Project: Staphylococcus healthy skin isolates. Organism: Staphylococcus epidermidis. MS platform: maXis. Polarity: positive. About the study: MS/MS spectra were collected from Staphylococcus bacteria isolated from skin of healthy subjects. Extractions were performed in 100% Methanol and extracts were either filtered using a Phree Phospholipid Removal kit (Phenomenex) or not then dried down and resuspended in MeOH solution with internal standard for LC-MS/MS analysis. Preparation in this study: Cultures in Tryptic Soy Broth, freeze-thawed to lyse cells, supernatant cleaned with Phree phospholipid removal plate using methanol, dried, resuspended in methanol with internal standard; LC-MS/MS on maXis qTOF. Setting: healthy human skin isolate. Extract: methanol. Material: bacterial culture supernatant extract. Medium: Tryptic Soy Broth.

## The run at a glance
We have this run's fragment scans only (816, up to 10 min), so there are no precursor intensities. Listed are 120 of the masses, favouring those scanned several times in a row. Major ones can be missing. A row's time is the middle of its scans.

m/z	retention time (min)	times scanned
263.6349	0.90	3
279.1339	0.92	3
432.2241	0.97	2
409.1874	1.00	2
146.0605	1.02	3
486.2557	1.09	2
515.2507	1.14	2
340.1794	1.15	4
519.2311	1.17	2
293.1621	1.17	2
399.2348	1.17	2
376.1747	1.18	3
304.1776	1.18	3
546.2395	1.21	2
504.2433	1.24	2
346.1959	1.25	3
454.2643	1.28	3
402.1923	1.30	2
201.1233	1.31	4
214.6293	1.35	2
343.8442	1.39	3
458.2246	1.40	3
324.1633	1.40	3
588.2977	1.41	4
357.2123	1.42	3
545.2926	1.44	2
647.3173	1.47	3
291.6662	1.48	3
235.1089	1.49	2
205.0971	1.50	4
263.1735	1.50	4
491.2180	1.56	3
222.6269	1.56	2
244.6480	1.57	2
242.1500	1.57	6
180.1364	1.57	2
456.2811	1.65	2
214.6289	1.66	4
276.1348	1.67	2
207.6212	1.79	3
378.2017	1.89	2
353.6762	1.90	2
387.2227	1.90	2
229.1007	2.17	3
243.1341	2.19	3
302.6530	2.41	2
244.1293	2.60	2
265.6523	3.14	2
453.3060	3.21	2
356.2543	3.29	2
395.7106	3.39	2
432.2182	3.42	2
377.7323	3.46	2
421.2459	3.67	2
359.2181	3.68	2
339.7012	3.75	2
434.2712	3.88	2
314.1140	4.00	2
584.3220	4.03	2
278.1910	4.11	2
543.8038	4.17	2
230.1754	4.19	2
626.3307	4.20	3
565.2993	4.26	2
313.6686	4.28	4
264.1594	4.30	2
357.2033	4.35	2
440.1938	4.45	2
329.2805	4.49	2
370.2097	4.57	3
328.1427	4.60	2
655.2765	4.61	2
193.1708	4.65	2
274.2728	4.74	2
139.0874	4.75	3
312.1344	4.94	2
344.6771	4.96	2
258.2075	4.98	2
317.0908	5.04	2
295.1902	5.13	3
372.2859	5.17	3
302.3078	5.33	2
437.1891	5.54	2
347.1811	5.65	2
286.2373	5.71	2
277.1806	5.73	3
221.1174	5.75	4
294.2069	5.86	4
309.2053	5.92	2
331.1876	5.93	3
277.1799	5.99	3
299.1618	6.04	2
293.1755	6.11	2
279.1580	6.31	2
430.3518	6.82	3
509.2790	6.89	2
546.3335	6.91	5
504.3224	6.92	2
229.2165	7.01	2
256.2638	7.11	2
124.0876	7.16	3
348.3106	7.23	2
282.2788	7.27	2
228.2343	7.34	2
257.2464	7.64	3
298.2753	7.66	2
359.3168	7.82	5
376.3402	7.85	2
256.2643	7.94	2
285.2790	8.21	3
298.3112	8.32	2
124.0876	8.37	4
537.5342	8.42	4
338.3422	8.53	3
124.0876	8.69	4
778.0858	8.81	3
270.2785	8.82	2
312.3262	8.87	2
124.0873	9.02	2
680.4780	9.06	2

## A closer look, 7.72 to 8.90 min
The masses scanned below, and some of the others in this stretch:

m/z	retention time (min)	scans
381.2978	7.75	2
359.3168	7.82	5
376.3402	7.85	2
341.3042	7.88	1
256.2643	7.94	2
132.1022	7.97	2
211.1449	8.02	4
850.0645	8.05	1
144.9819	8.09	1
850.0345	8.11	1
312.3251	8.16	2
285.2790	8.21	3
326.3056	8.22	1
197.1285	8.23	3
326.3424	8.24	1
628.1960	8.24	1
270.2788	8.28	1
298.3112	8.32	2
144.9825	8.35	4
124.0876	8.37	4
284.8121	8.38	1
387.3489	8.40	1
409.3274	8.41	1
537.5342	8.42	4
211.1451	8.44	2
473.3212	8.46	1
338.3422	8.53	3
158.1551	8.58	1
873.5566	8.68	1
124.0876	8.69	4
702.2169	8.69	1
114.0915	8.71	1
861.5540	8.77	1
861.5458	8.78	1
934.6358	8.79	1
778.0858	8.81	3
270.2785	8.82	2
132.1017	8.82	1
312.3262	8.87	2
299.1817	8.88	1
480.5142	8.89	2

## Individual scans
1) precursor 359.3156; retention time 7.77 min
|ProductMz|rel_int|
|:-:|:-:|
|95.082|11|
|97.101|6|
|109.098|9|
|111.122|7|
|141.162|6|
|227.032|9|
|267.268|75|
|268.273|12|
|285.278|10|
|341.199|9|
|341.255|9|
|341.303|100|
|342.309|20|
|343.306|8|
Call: Tentatively the lipid MG 18:0 (C21H42O4, [M+H]+).
Assigned peaks: m/z 341.303 C21H41O3+ (loss of H2O); m/z 285.278 C18H37O2+ (loss of C3H6O2); m/z 267.268 C18H35O+ (loss of C3H8O3); m/z 141.162 C10H21+; m/z 97.101 C7H13+

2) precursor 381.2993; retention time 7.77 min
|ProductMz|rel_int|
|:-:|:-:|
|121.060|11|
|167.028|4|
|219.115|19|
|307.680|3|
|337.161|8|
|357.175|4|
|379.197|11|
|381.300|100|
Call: Comes out with scan 1, and together they fit one molecule, C21H42O4, as [M+H]+ there and [M+Na]+ here. So this ion is probably C21H42NaO4+.

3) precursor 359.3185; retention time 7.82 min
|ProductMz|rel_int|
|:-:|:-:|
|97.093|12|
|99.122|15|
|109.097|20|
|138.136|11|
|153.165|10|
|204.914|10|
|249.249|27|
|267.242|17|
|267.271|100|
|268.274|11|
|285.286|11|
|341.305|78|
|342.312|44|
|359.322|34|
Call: Tentatively the lipid MG 18:0 (C21H42O4, [M+H]+). A better scan would help confirm this.
Assigned peaks: m/z 341.305 C21H41O3+ (loss of H2O); m/z 267.271 C18H35O+ (loss of C3H8O3); m/z 153.165 C11H21+

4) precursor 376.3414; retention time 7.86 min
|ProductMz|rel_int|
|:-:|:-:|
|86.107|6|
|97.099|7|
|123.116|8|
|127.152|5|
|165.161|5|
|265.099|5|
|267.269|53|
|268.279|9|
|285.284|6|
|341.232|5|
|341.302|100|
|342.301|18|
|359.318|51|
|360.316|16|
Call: Tentatively the lipid MG 18:0 (C21H42O4, [M+NH4]+).
Assigned peaks: m/z 359.318 C21H43O4+ (loss of NH3); m/z 342.301 C20H40NO3+; m/z 341.302 C21H41O3+ (loss of H2O + NH3); m/z 267.269 C18H35O+; m/z 123.116 C9H15+; m/z 97.099 C7H13+

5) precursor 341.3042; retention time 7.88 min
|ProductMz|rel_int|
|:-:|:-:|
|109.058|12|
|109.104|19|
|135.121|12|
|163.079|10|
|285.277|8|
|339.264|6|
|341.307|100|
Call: Best ion formula, uncertain: C21H41O3+. A better scan would help confirm this.

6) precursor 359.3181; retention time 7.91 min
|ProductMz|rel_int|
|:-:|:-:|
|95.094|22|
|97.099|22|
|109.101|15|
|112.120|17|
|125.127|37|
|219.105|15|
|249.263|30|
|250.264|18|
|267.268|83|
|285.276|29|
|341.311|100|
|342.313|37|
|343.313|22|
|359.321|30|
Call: Best ion formula, uncertain: C21H43O4+.

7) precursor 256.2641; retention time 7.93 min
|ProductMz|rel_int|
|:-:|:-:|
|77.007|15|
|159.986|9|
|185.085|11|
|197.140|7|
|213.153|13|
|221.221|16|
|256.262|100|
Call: Ion formula C16H34NO+; adduct and structure open. A better scan would help confirm this.

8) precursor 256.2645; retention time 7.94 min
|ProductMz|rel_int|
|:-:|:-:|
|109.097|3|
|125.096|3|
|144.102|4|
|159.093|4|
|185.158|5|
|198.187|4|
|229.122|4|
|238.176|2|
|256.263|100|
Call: Best ion formula, uncertain: C16H34NO+. A better scan would help confirm this.

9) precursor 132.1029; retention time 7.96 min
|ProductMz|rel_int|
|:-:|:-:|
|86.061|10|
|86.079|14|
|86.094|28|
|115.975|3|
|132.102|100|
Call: Ion formula C6H14NO2+; adduct and structure open. A better scan would help confirm this.

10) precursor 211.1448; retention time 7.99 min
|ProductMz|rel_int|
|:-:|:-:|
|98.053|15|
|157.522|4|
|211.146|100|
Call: Ion formula C11H19N2O2+; adduct and structure open. A better scan would help confirm this.

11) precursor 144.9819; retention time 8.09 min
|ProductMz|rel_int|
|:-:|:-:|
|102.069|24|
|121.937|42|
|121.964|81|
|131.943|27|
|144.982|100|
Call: Best ion formula, uncertain: C5H2N2NaS+. A better scan would help confirm this. Much of the strong signal is not assigned to this ion.

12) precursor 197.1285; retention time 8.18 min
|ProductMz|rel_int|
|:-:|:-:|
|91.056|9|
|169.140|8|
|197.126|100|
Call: Best ion formula, uncertain: C10H17N2O2+. A better scan would help confirm this.

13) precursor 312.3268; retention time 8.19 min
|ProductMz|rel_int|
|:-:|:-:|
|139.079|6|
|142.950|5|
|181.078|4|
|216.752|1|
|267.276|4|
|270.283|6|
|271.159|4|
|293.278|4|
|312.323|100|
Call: Best ion formula, uncertain: C20H42NO+. A better scan would help confirm this.

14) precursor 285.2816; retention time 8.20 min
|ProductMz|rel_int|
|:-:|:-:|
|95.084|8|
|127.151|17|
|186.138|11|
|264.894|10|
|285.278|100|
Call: Best ion formula, uncertain: C18H37O2+. A better scan would help confirm this.

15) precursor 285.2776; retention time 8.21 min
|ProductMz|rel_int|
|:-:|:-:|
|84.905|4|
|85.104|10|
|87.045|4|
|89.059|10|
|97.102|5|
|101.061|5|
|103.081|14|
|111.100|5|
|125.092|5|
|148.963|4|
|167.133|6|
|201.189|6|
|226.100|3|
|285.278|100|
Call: Best ion formula, uncertain: C18H37O2+. A better scan would help confirm this.

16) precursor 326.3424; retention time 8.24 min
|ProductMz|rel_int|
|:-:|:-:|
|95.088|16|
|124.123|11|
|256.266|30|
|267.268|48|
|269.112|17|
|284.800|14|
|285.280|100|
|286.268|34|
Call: Best ion formula, uncertain: C21H44NO+. A better scan would help confirm this.

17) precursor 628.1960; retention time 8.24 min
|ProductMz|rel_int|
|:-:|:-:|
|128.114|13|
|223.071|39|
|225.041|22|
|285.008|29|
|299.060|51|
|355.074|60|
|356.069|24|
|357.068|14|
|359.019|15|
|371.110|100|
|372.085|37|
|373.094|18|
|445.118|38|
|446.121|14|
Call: Likely siloxane background ion. A better scan would help confirm this.

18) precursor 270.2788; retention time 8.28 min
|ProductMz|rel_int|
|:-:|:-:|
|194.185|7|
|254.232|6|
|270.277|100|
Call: Best ion formula, uncertain: C17H36NO+. A better scan would help confirm this.

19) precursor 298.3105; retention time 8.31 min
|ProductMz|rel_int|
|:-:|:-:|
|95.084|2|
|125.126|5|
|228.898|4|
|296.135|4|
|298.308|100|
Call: Best ion formula, uncertain: C19H40NO+.

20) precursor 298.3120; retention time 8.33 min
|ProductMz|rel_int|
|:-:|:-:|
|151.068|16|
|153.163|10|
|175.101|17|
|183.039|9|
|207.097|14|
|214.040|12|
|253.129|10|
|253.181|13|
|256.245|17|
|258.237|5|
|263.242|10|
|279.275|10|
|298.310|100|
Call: Best ion formula, uncertain: C19H40NO+. A better scan would help confirm this.

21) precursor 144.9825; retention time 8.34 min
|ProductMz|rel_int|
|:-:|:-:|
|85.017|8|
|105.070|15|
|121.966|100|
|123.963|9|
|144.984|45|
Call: Best ion formula, uncertain: C5H2N2NaS+. A better scan would help confirm this. Much of the strong signal is not assigned to this ion.

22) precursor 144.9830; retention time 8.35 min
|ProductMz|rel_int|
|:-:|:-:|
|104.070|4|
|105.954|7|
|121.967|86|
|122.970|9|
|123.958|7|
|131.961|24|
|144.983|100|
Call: Best ion formula, uncertain: C5H2N2NaS+. A better scan would help confirm this.

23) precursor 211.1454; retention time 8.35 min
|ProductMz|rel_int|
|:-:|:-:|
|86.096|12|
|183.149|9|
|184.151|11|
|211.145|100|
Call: Best ion formula, uncertain: C11H19N2O2+.
Structure candidates for C11H18N2O2 [M+H]+, most likely first: Cyclo(proline-leucine), CC(C)CC1NC(=O)C2CCCN2C1=O: 0.30; something else: 0.70
Assigned peaks: m/z 211.145 precursor; m/z 183.149 C10H19N2O+ (loss of CO); m/z 86.096 C5H12N+ (loss of C6H7NO2)

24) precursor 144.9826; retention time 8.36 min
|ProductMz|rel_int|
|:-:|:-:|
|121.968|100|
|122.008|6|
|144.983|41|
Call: Ion formula C5H2N2NaS+; adduct and structure open. A better scan would help confirm this. Much of the strong signal is not assigned to this ion.

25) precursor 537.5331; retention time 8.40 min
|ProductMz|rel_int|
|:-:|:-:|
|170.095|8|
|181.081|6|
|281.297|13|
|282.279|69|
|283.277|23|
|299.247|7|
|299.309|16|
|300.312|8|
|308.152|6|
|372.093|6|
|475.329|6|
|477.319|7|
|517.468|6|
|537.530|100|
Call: Ion C34H69N2O2+, likely [M+H]+ of C34H68N2O2; structure open. A better scan would help confirm this.
Structure candidates for C34H68N2O2 [M+H]+, most likely first: N-[2-(hexadecanoylamino)ethyl]hexadecanamide, CCCCCCCCCCCCCCCC(=O)NCCNC(=O)CCCCCCCCCCCCCCC: 0.45; something else: 0.55
Assigned peaks: m/z 537.530 precursor; m/z 283.277 C17H35N2O+; m/z 282.279 C18H36NO+; m/z 281.297 C18H37N2+

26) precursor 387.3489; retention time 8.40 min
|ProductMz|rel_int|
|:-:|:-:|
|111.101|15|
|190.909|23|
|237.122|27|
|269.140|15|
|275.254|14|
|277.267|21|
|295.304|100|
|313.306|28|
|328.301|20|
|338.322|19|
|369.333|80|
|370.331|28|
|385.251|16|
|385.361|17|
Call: Best ion formula, uncertain: C23H47O4+. Much of the strong signal is not assigned to this ion.

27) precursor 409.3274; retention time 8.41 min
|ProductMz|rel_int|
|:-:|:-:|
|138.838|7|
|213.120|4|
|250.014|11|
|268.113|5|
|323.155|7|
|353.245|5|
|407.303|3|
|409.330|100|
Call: Best ion formula, uncertain: C23H46NaO4+. Another ion of the same compound would help confirm this.

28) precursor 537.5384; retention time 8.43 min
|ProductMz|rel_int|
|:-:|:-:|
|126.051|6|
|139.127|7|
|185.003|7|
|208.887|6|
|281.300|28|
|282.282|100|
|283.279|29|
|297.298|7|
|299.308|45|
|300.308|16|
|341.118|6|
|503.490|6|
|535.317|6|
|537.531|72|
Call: Ion C34H69N2O2+, likely [M+H]+ of C34H68N2O2; structure open. A better scan would help confirm this.
Structure candidates for C34H68N2O2 [M+H]+, most likely first: N-[2-(hexadecanoylamino)ethyl]hexadecanamide, CCCCCCCCCCCCCCCC(=O)NCCNC(=O)CCCCCCCCCCCCCCC: 0.45; something else: 0.55
Assigned peaks: m/z 537.531 precursor; m/z 503.490 C33H63N2O+; m/z 299.308 C18H39N2O+; m/z 282.282 C18H36NO+

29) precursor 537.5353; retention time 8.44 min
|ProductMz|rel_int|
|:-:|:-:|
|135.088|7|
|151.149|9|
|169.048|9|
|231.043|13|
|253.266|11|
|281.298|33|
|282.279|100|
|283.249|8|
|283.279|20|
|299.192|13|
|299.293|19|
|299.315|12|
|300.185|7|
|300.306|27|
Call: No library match. Formula candidates: C34H69N2O2+, score 0.24. Small ions: 151.149 C11H19+.

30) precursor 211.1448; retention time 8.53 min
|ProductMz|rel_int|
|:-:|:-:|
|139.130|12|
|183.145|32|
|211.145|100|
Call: Ion formula C11H19N2O2+; adduct and structure open. A better scan would help confirm this.

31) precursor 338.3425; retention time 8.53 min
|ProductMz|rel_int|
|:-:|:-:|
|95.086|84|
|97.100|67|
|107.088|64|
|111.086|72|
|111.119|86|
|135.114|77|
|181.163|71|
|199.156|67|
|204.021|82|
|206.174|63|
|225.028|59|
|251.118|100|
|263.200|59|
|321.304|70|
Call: Ion formula C22H44NO+; adduct and structure open. A better scan would help confirm this.

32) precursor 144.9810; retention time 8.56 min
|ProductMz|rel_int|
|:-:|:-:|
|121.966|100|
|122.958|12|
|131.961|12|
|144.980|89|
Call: Best ion formula, uncertain: C2H7ClO3P+. Much of the strong signal is not assigned to this ion.

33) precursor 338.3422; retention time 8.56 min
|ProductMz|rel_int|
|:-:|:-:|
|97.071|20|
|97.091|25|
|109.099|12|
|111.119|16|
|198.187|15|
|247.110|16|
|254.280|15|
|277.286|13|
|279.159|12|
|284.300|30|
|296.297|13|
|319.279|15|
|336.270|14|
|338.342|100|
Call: Ion formula C22H44NO+; adduct and structure open. A better scan would help confirm this.

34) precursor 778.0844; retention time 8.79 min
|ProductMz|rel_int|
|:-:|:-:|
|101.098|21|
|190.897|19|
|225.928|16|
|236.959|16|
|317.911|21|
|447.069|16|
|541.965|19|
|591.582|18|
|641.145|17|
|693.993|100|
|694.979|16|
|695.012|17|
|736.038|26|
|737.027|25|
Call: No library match. No confident formula. Neutral losses: C3H6 to 736.038. Small ions: 101.098 C6H13O+.

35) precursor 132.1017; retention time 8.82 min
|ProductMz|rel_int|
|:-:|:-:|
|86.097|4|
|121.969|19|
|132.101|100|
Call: Ion C6H14NO2+, likely [M+H]+ of C6H13NO2; structure open.

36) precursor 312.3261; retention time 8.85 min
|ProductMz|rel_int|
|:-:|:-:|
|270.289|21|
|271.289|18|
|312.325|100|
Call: Best ion formula, uncertain: C20H42NO+. A better scan would help confirm this.

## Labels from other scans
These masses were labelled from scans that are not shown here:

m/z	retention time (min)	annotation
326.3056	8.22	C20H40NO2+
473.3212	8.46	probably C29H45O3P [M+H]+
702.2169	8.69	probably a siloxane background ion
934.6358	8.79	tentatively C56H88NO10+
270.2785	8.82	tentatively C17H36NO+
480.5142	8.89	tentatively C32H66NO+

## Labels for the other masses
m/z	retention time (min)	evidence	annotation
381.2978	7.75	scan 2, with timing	probably [M+Na]+ of the molecule that gives 359.3168 (tentatively MG 18:0)
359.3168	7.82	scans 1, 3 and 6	tentatively MG 18:0, C21H42O4 [M+H]+
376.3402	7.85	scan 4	tentatively MG 18:0, C21H42O4 [M+NH4]+
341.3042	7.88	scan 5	tentatively C21H41O3+
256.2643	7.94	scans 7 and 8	probably C16H34NO+
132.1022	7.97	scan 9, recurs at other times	probably C6H14NO2+ (perhaps background, or a peak's tail)
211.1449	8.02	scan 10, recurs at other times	probably C11H19N2O2+ (perhaps background, or a peak's tail)
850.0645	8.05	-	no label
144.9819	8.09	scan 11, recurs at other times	tentatively C5H2N2NaS+ (the spectrum may be mixed) (perhaps background, or a peak's tail)
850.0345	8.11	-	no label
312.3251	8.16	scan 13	tentatively C20H42NO+
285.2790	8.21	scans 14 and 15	tentatively C18H37O2+
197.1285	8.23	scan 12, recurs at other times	tentatively C10H17N2O2+ (perhaps background, or a peak's tail)
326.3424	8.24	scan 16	tentatively C21H44NO+
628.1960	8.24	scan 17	probably a siloxane background ion
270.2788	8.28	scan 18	tentatively C17H36NO+
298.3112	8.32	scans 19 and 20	tentatively C19H40NO+
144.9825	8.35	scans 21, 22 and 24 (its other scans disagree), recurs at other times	tentatively C5H2N2NaS+ (the spectrum may be mixed) (perhaps background, or a peak's tail)
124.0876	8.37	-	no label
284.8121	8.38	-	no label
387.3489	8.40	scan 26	tentatively C23H47O4+ (the spectrum may be mixed)
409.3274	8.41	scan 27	tentatively C23H46NaO4+
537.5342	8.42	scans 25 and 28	probably C34H68N2O2 [M+H]+
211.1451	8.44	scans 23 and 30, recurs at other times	tentatively C11H19N2O2+ (perhaps background, or a peak's tail)
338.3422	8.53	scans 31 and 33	probably C22H44NO+
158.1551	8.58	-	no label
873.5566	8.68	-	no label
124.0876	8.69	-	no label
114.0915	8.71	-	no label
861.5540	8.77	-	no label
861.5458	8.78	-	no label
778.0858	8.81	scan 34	no label
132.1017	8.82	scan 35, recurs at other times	probably C6H13NO2 [M+H]+ (perhaps background, or a peak's tail)
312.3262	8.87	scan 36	tentatively C20H42NO+
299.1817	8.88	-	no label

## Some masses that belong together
- At 7.82 min, 2 masses probably come from one molecule, tentatively MG 18:0 (C21H42O4): 359.3168 [M+H]+ and 381.2978 [M+Na]+.